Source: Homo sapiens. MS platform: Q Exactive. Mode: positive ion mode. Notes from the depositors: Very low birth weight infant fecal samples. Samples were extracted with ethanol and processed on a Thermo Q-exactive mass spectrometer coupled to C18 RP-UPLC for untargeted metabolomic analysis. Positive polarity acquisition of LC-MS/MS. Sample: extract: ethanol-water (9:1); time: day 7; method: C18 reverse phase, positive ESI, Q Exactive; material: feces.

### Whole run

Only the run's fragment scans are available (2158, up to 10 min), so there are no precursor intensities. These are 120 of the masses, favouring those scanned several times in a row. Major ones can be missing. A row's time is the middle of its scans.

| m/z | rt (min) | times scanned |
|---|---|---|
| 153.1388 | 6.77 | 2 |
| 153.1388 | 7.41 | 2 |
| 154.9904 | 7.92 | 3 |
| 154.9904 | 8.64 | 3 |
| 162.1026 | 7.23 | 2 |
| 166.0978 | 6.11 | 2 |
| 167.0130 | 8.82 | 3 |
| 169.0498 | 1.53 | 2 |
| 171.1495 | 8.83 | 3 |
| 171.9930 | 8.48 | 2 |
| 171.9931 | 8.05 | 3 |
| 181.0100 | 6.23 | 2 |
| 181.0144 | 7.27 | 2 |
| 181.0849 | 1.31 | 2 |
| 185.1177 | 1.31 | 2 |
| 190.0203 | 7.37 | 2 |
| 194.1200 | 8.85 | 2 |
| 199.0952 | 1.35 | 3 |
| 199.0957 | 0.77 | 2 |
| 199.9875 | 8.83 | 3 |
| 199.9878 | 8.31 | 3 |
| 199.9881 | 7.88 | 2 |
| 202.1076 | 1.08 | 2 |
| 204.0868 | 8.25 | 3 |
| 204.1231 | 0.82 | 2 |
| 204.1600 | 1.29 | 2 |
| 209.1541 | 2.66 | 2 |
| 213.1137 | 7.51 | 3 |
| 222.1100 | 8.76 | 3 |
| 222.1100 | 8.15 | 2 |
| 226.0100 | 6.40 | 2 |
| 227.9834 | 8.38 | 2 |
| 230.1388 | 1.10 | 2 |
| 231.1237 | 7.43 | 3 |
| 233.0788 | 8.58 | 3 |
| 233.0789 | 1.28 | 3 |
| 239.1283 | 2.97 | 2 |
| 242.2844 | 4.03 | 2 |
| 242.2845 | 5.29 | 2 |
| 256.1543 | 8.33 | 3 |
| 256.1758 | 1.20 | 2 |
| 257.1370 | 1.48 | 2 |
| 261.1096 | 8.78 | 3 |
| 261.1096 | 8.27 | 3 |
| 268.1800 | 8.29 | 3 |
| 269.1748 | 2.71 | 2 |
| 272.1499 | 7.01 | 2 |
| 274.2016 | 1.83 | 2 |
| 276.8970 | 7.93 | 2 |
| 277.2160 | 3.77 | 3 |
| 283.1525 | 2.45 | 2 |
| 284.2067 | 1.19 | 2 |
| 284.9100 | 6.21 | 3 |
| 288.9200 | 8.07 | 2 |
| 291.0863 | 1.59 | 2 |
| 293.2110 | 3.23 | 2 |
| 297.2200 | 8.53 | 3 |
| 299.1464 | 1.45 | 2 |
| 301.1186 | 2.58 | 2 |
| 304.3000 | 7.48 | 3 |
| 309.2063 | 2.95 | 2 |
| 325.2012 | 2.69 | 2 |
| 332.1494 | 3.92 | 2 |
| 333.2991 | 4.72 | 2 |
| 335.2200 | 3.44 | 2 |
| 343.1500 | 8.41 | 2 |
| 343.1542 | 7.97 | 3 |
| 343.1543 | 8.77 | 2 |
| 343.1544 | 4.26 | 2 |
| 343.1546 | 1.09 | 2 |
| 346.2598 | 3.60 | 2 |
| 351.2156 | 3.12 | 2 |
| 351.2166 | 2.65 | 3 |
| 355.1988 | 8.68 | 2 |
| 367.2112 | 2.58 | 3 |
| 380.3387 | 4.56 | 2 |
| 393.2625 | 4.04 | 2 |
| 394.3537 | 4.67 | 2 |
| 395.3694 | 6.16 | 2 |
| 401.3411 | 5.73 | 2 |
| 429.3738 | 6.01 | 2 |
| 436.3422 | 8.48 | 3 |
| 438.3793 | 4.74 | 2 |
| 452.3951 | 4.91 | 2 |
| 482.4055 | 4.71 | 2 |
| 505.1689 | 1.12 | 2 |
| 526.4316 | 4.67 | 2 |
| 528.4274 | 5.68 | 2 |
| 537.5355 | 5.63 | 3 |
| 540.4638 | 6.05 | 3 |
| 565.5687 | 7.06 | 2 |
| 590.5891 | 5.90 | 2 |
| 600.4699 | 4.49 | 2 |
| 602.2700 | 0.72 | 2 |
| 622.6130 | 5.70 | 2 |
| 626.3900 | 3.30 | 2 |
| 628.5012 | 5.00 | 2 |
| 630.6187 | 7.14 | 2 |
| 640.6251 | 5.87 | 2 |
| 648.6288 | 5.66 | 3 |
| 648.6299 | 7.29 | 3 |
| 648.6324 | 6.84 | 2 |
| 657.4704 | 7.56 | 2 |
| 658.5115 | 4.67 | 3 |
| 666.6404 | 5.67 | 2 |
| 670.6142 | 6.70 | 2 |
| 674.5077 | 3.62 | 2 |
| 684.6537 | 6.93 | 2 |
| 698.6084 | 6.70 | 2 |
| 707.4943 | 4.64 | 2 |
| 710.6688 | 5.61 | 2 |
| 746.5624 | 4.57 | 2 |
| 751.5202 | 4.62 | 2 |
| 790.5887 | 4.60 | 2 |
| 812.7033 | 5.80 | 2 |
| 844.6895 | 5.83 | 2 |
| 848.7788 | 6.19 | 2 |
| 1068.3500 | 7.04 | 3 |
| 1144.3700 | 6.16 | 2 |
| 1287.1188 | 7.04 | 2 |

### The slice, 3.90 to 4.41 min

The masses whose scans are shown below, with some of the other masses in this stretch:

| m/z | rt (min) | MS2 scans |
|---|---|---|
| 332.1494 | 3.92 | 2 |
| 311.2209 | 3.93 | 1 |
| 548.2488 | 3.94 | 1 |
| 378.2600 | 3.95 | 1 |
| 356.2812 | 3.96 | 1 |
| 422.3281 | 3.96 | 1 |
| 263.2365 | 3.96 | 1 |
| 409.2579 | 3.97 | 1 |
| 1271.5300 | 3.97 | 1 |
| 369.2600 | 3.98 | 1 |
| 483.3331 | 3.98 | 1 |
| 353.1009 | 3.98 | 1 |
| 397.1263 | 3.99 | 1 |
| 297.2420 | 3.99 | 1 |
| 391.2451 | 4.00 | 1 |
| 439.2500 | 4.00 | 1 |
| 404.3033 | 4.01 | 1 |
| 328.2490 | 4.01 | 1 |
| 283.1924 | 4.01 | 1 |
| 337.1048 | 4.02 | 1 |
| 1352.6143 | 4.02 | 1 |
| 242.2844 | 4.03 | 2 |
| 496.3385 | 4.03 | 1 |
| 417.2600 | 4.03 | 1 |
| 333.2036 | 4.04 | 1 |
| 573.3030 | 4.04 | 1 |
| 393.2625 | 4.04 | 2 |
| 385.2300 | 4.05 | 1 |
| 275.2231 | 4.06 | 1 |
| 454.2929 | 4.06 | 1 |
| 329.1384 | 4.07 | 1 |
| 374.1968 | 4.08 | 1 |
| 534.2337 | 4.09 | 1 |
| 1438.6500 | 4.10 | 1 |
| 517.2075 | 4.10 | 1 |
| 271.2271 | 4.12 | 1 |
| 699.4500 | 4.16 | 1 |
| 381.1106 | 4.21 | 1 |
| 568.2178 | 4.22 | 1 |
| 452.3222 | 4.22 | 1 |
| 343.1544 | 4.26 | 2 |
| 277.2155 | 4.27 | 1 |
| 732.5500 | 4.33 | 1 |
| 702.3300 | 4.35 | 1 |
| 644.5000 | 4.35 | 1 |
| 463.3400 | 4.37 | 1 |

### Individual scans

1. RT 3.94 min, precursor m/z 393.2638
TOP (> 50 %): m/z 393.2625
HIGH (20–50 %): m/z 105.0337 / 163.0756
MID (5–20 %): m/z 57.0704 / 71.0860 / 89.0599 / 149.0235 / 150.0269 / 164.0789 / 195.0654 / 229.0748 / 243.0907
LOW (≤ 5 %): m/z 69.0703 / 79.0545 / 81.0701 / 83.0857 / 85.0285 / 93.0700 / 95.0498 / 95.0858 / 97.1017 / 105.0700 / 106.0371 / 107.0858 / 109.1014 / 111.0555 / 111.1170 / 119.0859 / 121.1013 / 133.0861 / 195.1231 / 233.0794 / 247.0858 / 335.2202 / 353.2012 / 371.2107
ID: Best ion formula, uncertain: C21H38NaO5+. This scan alone may not settle the call. Estimated probability 0.63.
Peaks:
  393.2625 precursor
  195.1231 C8H19O5+
  163.0756 C10H11O2+
  121.1013 C9H13+
  119.0859 C9H11+
  111.1170 C8H15+
  109.1014 C8H13+
  107.0858 C8H11+
  105.0700 C8H9+
  105.0337 C7H5O+
  97.1017 C7H13+
  95.0858 C7H11+
  93.0700 C7H9+
  85.0285 C4H5O2+
  83.0857 C6H11+
  81.0701 C6H9+
  79.0545 C6H7+
  71.0860 C5H11+
  69.0703 C5H9+
  57.0704 C4H9+

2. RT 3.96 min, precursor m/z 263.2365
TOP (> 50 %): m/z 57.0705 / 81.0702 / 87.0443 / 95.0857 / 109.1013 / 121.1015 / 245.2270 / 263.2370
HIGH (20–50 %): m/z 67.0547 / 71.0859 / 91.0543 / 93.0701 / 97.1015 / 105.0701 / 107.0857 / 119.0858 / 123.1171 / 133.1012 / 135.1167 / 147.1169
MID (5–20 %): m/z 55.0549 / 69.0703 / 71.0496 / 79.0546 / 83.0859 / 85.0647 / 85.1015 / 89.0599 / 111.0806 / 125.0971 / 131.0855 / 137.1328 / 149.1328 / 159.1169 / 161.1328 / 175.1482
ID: The ion is C18H31O+. Estimated probability 1.00. Likely class: Fatty Acyls.
Peaks:
  263.2370 precursor
  245.2270 C18H29+ loss of H2O
  175.1482 C13H19+ loss of C5H12O
  161.1328 C12H17+
  149.1328 C11H17+
  147.1169 C11H15+
  137.1328 C10H17+
  135.1167 C10H15+
  133.1012 C10H13+
  131.0855 C10H11+
  125.0971 C8H13O+
  123.1171 C9H15+
  121.1015 C9H13+
  119.0858 C9H11+
  111.0806 C7H11O+
  109.1013 C8H13+
  107.0857 C8H11+
  105.0701 C8H9+
  97.1015 C7H13+
  95.0857 C7H11+
  93.0701 C7H9+
  91.0543 C7H7+
  85.1015 C6H13+
  85.0647 C5H9O+
  83.0859 C6H11+
  81.0702 C6H9+
  79.0546 C6H7+
  71.0859 C5H11+
  71.0496 C4H7O+
  69.0703 C5H9+
  67.0547 C5H7+
  57.0705 C4H9+
  55.0549 C4H7+

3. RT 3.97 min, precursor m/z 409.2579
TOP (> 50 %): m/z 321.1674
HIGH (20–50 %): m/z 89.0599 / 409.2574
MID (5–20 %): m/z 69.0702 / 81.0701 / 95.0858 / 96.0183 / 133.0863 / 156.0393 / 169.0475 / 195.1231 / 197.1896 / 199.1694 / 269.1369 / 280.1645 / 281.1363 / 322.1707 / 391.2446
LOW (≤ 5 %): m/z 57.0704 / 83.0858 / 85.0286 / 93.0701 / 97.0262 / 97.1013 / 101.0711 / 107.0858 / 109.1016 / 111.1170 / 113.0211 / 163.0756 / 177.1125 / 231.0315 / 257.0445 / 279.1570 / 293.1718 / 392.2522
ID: By mass alone: 95.0858 C7H11+, 89.0599 C4H9O2+, 81.0701 C6H9+, 69.0702 C5H9+. Possible markers: 89.0599 (polyethylene glycol unit). Candidate ion formulas, none certain: C21H38NaO6+ 0.15. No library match.

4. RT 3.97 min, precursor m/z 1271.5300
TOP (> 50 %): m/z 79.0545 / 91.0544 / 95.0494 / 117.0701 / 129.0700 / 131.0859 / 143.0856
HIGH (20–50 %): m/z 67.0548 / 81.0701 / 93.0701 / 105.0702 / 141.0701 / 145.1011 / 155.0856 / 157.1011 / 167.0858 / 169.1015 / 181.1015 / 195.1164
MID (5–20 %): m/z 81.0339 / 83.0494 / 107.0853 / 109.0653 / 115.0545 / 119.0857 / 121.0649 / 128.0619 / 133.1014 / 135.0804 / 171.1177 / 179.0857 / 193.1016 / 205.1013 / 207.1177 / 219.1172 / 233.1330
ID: By mass alone: 171.1177 C13H15+, 169.1015 C13H13+, 157.1011 C12H13+, 155.0856 C12H11+, 145.1011 C11H13+, 143.0856 C11H11+, 141.0701 C11H9+, 133.1014 C10H13+, 131.0859 C10H11+, 129.0700 C10H9+, 119.0857 C9H11+, 117.0701 C9H9+, 115.0545 C9H7+, 109.0653 C7H9O+, 107.0853 C8H11+, 105.0702 C8H9+, 93.0701 C7H9+, 91.0544 C7H7+, 81.0701 C6H9+, 81.0339 C5H5O+, 79.0545 C6H7+, 67.0548 C5H7+. Possible markers: 91.0544 (benzyl or tropylium). Formula: undetermined. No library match.

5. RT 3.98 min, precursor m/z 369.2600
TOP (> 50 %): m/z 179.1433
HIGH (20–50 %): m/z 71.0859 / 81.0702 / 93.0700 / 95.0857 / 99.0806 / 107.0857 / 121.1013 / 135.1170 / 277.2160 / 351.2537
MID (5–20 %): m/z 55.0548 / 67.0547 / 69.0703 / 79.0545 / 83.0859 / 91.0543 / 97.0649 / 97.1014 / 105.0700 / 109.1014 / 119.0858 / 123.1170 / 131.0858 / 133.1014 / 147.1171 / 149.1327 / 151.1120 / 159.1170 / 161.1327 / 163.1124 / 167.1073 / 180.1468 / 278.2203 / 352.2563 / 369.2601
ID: Best ion formula, uncertain: C19H38NaO5+. This ion alone may not settle the call. Estimated probability 0.67.
Peaks:
  369.2601 precursor
  179.1433 C12H19O+
  167.1073 C10H15O2+
  163.1124 C11H15O+
  161.1327 C12H17+
  159.1170 C12H15+
  151.1120 C10H15O+
  149.1327 C11H17+
  147.1171 C11H15+
  135.1170 C10H15+
  133.1014 C10H13+
  131.0858 C10H11+
  123.1170 C9H15+
  121.1013 C9H13+
  119.0858 C9H11+
  109.1014 C8H13+
  107.0857 C8H11+
  105.0700 C8H9+
  99.0806 C6H11O+
  97.1014 C7H13+
  97.0649 C6H9O+
  95.0857 C7H11+
  93.0700 C7H9+
  91.0543 C7H7+
  83.0859 C6H11+
  81.0702 C6H9+
  79.0545 C6H7+
  71.0859 C5H11+
  69.0703 C5H9+
  67.0547 C5H7+
  55.0548 C4H7+

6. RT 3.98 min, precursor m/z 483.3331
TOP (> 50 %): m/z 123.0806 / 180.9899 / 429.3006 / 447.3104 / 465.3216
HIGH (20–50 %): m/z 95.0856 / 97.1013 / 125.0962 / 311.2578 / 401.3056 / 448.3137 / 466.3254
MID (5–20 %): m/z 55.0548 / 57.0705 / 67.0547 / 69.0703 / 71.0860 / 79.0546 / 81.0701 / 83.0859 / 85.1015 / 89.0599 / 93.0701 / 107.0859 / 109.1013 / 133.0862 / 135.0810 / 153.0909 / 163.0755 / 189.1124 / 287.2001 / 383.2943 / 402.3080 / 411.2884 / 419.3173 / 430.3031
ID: Best ion formula, uncertain: C27H47O7+. This scan alone may not settle the call. Estimated probability 0.87.
Peaks:
  465.3216 C27H45O6+ loss of H2O
  447.3104 C27H43O5+ loss of 2 H2O
  429.3006 C27H41O4+ loss of 3 H2O
  419.3173 C26H43O4+ loss of CH2O2 + H2O
  411.2884 C27H39O3+
  401.3056 C26H41O3+
  383.2943 C26H39O2+
  311.2578 C19H35O3+
  189.1124 C9H17O4+
  163.0755 C10H11O2+
  153.0909 C9H13O2+
  135.0810 C9H11O+
  125.0962 C8H13O+
  123.0806 C8H11O+
  109.1013 C8H13+
  107.0859 C8H11+
  97.1013 C7H13+
  95.0856 C7H11+
  93.0701 C7H9+
  85.1015 C6H13+
  83.0859 C6H11+
  81.0701 C6H9+
  79.0546 C6H7+
  71.0860 C5H11+
  69.0703 C5H9+
  67.0547 C5H7+
  57.0705 C4H9+
  55.0548 C4H7+

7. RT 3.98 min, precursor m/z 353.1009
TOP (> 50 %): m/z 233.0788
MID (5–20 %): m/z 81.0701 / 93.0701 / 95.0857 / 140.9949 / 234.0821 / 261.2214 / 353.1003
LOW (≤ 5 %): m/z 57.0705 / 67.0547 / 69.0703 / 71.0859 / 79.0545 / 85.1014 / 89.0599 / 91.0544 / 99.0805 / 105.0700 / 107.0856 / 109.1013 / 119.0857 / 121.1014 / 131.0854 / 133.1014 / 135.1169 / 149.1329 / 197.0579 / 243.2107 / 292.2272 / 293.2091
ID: Best ion formula, uncertain: C18H18NaO6+. Estimated probability 0.65.
Peaks:
  353.1003 precursor
  233.0788 C11H14NaO4+
  95.0857 C7H11+
  93.0701 C7H9+
  81.0701 C6H9+
  71.0859 C5H11+
  67.0547 C5H7+

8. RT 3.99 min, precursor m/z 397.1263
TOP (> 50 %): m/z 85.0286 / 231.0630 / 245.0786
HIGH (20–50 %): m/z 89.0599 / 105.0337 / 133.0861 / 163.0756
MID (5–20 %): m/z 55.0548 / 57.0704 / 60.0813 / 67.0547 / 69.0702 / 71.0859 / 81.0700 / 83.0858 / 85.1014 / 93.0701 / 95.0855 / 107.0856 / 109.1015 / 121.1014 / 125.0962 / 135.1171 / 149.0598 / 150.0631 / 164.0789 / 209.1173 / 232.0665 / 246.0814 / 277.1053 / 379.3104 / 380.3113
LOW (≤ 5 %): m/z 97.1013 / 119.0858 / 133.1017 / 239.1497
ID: Best ion formula, uncertain: C20H22NaO7+. Estimated probability 0.56.
Peaks:
  277.1053 C13H18NaO5+
  245.0786 C12H14NaO4+
  231.0630 C11H12NaO4+
  209.1173 C12H17O3+
  163.0756 C10H11O2+
  149.0598 C9H9O2+
  135.1171 C10H15+
  133.1017 C10H13+
  133.0861 C6H13O3+
  125.0962 C8H13O+
  121.1014 C9H13+
  119.0858 C9H11+
  109.1015 C8H13+
  107.0856 C8H11+
  105.0337 C7H5O+
  97.1013 C7H13+
  95.0855 C7H11+
  93.0701 C7H9+
  89.0599 C4H9O2+
  85.1014 C6H13+
  85.0286 C4H5O2+
  83.0858 C6H11+
  81.0700 C6H9+
  71.0859 C5H11+
  69.0702 C5H9+
  67.0547 C5H7+
  57.0704 C4H9+
  55.0548 C4H7+

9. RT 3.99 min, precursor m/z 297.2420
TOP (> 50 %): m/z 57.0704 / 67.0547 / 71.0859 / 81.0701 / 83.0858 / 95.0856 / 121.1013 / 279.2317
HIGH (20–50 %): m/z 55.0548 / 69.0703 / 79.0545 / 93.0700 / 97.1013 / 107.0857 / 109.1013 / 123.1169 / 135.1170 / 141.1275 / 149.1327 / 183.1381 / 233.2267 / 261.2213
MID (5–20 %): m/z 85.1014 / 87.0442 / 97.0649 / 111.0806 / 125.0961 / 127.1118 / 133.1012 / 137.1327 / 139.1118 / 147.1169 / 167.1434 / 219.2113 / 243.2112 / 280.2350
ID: Tentatively the lipid FA 18:1;O2 (C18H34O4, [M+H-H2O]+). Estimated probability 0.53.
Peaks:
  279.2317 C18H31O2+ loss of H2O
  261.2213 C18H29O+ loss of 2 H2O
  243.2112 C18H27+ loss of 3 H2O
  233.2267 C17H29+ loss of CH2O2 + H2O
  219.2113 C16H27+ loss of C2H6O3
  183.1381 C11H19O2+
  167.1434 C11H19O+
  149.1327 C11H17+
  147.1169 C11H15+
  141.1275 C9H17O+
  139.1118 C9H15O+
  137.1327 C10H17+
  135.1170 C10H15+
  133.1012 C10H13+
  127.1118 C8H15O+
  125.0961 C8H13O+
  123.1169 C9H15+
  121.1013 C9H13+
  111.0806 C7H11O+
  109.1013 C8H13+
  107.0857 C8H11+
  97.1013 C7H13+
  97.0649 C6H9O+
  95.0856 C7H11+
  93.0700 C7H9+
  87.0442 C4H7O2+
  85.1014 C6H13+
  83.0858 C6H11+
  81.0701 C6H9+
  79.0545 C6H7+
  71.0859 C5H11+
  69.0703 C5H9+
  67.0547 C5H7+
  57.0704 C4H9+
  55.0548 C4H7+

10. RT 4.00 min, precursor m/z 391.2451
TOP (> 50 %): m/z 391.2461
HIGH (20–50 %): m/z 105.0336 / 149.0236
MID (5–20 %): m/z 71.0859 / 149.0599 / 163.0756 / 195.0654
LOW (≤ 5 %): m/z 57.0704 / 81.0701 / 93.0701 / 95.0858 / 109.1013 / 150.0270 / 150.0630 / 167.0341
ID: C21H36NaO5+; most likely C21H36O5 as [M+Na]+. No structure assigned. This scan alone may not settle the call. Estimated probability 0.87.
Peaks:
  391.2461 precursor
  195.0654 C10H11O4+
  167.0341 C8H7O4+
  163.0756 C10H11O2+
  149.0599 C9H9O2+
  149.0236 C8H5O3+
  105.0336 C7H5O+
  71.0859 C5H11+
  57.0704 C4H9+

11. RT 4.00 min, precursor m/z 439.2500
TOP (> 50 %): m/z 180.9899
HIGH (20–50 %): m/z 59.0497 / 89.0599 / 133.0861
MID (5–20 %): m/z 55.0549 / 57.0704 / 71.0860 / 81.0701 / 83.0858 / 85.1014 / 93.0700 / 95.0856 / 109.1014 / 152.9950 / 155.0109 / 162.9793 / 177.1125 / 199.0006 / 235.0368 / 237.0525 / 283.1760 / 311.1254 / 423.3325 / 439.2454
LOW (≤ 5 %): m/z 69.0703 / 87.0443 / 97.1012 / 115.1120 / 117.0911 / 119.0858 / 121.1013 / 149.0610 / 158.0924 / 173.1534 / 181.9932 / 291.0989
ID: By mass alone: 109.1014 C8H13+, 95.0856 C7H11+, 93.0700 C7H9+, 89.0599 C4H9O2+, 85.1014 C6H13+, 83.0858 C6H11+, 81.0701 C6H9+, 71.0860 C5H11+, 59.0497 C3H7O+, 57.0704 C4H9+, 55.0549 C4H7+. Possible markers: 89.0599 (polyethylene glycol unit). Formula: undetermined. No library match.

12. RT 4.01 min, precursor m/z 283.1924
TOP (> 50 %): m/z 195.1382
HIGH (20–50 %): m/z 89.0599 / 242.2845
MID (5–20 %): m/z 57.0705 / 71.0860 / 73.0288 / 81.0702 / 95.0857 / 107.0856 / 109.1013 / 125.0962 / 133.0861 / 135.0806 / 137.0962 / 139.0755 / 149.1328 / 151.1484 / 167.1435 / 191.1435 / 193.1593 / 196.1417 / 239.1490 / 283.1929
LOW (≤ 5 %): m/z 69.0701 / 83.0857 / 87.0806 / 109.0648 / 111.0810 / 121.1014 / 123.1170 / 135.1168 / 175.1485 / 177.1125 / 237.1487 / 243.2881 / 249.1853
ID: C16H27O4+; most likely C16H26O4 as [M+H]+. No structure assigned. Estimated probability 0.84.
Peaks:
  283.1929 precursor
  237.1487 C14H21O3+ loss of C2H6O
  195.1382 C12H19O2+ loss of C4H8O2
  193.1593 C13H21O+ loss of C3H6O3
  191.1435 C13H19O+ loss of C3H8O3
  175.1485 C13H19+
  167.1435 C11H19O+
  151.1484 C11H19+
  149.1328 C11H17+
  139.0755 C8H11O2+
  137.0962 C9H13O+
  135.0806 C9H11O+
  125.0962 C8H13O+
  111.0810 C7H11O+
  109.1013 C8H13+
  107.0856 C8H11+
  95.0857 C7H11+
  83.0857 C6H11+
  81.0702 C6H9+
  73.0288 C3H5O2+
  71.0860 C5H11+
  57.0705 C4H9+

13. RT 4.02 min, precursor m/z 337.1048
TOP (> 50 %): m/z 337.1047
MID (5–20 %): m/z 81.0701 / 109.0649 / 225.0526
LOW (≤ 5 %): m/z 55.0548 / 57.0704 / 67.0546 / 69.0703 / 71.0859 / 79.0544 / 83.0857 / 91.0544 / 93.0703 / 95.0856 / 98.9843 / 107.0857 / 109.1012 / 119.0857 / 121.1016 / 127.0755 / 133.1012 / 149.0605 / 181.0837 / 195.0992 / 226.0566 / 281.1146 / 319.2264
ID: Best ion formula, uncertain: C18H18NaO5+. Estimated probability 0.51.
Peaks:
  337.1047 precursor
  281.1146 C16H18NaO3+ loss of C2O2
  225.0526 C12H10NaO3+
  149.0605 C9H9O2+
  133.1012 C10H13+
  127.0755 C7H11O2+
  121.1016 C9H13+
  119.0857 C9H11+
  109.1012 C8H13+
  109.0649 C7H9O+
  107.0857 C8H11+
  95.0856 C7H11+
  93.0703 C7H9+
  91.0544 C7H7+
  83.0857 C6H11+
  81.0701 C6H9+
  79.0544 C6H7+
  71.0859 C5H11+
  69.0703 C5H9+
  67.0546 C5H7+
  57.0704 C4H9+
  55.0548 C4H7+

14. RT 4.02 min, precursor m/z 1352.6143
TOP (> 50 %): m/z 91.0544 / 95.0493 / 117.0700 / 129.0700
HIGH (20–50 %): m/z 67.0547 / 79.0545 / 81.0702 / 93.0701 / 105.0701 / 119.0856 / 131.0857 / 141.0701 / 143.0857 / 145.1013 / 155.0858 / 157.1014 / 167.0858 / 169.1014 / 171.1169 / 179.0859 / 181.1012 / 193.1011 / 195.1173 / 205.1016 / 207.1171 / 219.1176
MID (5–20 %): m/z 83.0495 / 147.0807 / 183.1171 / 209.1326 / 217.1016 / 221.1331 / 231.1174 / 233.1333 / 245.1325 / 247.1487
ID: By mass alone: 171.1169 C13H15+, 169.1014 C13H13+, 157.1014 C12H13+, 155.0858 C12H11+, 145.1013 C11H13+, 143.0857 C11H11+, 141.0701 C11H9+, 131.0857 C10H11+, 129.0700 C10H9+, 119.0856 C9H11+, 117.0700 C9H9+, 105.0701 C8H9+, 93.0701 C7H9+, 91.0544 C7H7+, 81.0702 C6H9+, 79.0545 C6H7+, 67.0547 C5H7+. Possible markers: 91.0544 (benzyl or tropylium). Formula: undetermined. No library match.

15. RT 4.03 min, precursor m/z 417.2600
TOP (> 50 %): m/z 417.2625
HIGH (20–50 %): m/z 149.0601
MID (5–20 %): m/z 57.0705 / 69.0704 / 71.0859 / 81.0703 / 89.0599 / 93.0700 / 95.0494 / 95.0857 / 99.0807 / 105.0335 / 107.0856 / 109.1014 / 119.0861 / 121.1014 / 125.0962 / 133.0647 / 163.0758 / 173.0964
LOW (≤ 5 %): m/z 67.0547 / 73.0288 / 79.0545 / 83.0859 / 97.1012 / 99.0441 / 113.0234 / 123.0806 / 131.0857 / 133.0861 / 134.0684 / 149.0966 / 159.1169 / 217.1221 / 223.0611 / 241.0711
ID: Best ion formula, uncertain: C23H38NaO5+. This ion alone may not settle the call. Estimated probability 0.74.
Peaks:
  417.2625 precursor
  217.1221 C14H17O2+
  173.0964 C12H13O+
  163.0758 C10H11O2+
  159.1169 C12H15+
  149.0966 C10H13O+
  149.0601 C9H9O2+
  133.0647 C9H9O+
  131.0857 C10H11+
  125.0962 C8H13O+
  123.0806 C8H11O+
  121.1014 C9H13+
  119.0861 C9H11+
  113.0234 C5H5O3+
  109.1014 C8H13+
  107.0856 C8H11+
  105.0335 C7H5O+
  99.0807 C6H11O+
  99.0441 C5H7O2+
  97.1012 C7H13+
  95.0857 C7H11+
  95.0494 C6H7O+
  93.0700 C7H9+
  83.0859 C6H11+
  81.0703 C6H9+
  79.0545 C6H7+
  73.0288 C3H5O2+
  71.0859 C5H11+
  69.0704 C5H9+
  67.0547 C5H7+
  57.0705 C4H9+

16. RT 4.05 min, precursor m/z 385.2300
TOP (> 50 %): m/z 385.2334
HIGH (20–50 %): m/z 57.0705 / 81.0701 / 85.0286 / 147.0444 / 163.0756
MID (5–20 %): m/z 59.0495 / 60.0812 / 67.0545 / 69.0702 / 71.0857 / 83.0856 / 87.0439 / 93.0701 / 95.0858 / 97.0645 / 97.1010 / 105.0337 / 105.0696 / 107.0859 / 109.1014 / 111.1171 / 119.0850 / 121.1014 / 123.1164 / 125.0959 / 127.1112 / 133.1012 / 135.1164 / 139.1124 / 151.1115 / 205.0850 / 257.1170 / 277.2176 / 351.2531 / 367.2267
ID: By mass alone: 139.1124 C9H15O+, 135.1164 C10H15+, 133.1012 C10H13+, 123.1164 C9H15+, 121.1014 C9H13+, 119.0850 C9H11+, 111.1171 C8H15+, 109.1014 C8H13+, 107.0859 C8H11+, 105.0696 C8H9+, 97.1010 C7H13+, 95.0858 C7H11+, 93.0701 C7H9+, 87.0439 C4H7O2+, 85.0286 C4H5O2+, 83.0856 C6H11+, 81.0701 C6H9+, 71.0857 C5H11+, 69.0702 C5H9+, 67.0545 C5H7+, 60.0812 C3H10N+, 59.0495 C3H7O+, 57.0705 C4H9+. Possible markers: 85.0286 (the acylcarnitine marker). Formula: undetermined. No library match.

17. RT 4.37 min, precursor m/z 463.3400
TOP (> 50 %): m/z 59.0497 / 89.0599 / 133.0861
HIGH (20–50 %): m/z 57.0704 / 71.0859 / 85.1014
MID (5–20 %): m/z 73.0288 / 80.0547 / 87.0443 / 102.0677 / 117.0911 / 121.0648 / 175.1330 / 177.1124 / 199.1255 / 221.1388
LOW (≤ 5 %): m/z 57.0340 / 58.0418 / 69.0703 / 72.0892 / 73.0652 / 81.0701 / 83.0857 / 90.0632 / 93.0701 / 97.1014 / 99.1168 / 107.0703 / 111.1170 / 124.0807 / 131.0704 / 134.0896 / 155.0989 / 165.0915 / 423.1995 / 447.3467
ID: By mass alone: 89.0599 C4H9O2+, 87.0443 C4H7O2+, 85.1014 C6H13+, 73.0288 C3H5O2+, 71.0859 C5H11+, 59.0497 C3H7O+, 57.0704 C4H9+. Possible markers: 89.0599 (polyethylene glycol unit). Formula: undetermined. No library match.

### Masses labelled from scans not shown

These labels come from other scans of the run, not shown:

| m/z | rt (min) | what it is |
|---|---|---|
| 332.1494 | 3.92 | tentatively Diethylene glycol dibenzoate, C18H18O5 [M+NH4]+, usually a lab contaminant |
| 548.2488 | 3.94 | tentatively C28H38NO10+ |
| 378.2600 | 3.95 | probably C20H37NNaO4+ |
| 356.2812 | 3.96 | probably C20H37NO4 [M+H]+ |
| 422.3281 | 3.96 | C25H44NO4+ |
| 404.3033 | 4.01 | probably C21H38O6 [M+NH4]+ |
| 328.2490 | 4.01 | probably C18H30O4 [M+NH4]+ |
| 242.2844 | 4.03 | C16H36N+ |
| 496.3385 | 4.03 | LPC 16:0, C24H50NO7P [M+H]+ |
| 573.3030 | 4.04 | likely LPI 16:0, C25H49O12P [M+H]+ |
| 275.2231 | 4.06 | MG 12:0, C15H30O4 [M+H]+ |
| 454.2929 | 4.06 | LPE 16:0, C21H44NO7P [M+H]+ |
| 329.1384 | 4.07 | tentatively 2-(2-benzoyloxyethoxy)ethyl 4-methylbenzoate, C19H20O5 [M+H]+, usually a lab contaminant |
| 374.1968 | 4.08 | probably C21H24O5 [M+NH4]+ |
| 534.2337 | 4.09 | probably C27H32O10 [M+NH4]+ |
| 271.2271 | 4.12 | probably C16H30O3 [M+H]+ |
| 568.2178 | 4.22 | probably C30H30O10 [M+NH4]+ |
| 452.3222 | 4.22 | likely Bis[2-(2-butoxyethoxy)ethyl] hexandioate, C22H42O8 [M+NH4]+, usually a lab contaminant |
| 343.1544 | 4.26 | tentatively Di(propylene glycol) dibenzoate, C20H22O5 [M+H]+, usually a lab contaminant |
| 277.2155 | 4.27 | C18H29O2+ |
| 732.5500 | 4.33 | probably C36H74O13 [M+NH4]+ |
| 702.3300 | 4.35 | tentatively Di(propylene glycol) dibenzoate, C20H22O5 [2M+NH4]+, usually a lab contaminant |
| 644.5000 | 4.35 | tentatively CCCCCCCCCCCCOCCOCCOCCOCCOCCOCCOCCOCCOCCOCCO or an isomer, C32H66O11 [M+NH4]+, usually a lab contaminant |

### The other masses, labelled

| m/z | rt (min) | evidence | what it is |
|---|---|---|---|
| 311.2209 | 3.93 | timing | probably [M+H]+ of the molecule that gives 328.2490 (C18H30O4) |
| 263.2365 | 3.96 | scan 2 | C18H31O+ |
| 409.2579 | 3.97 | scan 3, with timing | probably [M+Na]+ of the molecule that gives 404.3033 (C21H38O6) |
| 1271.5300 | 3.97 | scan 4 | unassigned |
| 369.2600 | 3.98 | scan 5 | tentatively C19H38NaO5+ |
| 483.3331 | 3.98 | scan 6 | tentatively C27H47O7+ |
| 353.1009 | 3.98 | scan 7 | tentatively C18H18NaO6+ |
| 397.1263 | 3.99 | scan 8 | tentatively C20H22NaO7+ |
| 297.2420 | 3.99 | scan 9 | tentatively FA 18:1;O2, C18H34O4 [M+H-H2O]+ |
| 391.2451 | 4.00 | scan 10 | probably C21H36O5 [M+Na]+ |
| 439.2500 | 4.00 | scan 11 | unassigned |
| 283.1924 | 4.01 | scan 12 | probably C16H26O4 [M+H]+ |
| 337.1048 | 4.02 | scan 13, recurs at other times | tentatively C18H18NaO5+ (perhaps background, or a peak's tail) |
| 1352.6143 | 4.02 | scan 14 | unassigned |
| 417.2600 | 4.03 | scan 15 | tentatively C23H38NaO5+ |
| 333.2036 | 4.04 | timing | probably [M+Na]+ of the molecule that gives 328.2490 (C18H30O4) |
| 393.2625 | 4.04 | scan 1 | tentatively C21H38NaO5+ |
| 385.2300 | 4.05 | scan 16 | unassigned |
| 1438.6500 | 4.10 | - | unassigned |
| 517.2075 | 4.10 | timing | probably [M+H]+ of the molecule that gives 534.2337 (C27H32O10) |
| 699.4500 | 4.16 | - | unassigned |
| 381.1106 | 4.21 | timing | probably [M+K]+ of the molecule that gives 343.1544 (tentatively Di(propylene glycol) dibenzoate), usually a lab contaminant |
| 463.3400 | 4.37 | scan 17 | unassigned |

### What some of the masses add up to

- At 4.01 min, 2 masses probably come from one molecule, C21H38O6: 404.3033 [M+NH4]+ and 409.2579 [M+Na]+.
- At 4.01 min, 3 masses probably come from one molecule, C18H30O4: 328.2490 [M+NH4]+, 311.2209 [M+H]+ and 333.2036 [M+Na]+.
- At 4.09 min, 2 masses probably come from one molecule, C27H32O10: 534.2337 [M+NH4]+ and 517.2075 [M+H]+.
- At 4.26 min, 2 masses probably come from one molecule, tentatively Di(propylene glycol) dibenzoate (C20H22O5), usually a lab contaminant: 343.1544 [M+H]+ and 381.1106 [M+K]+.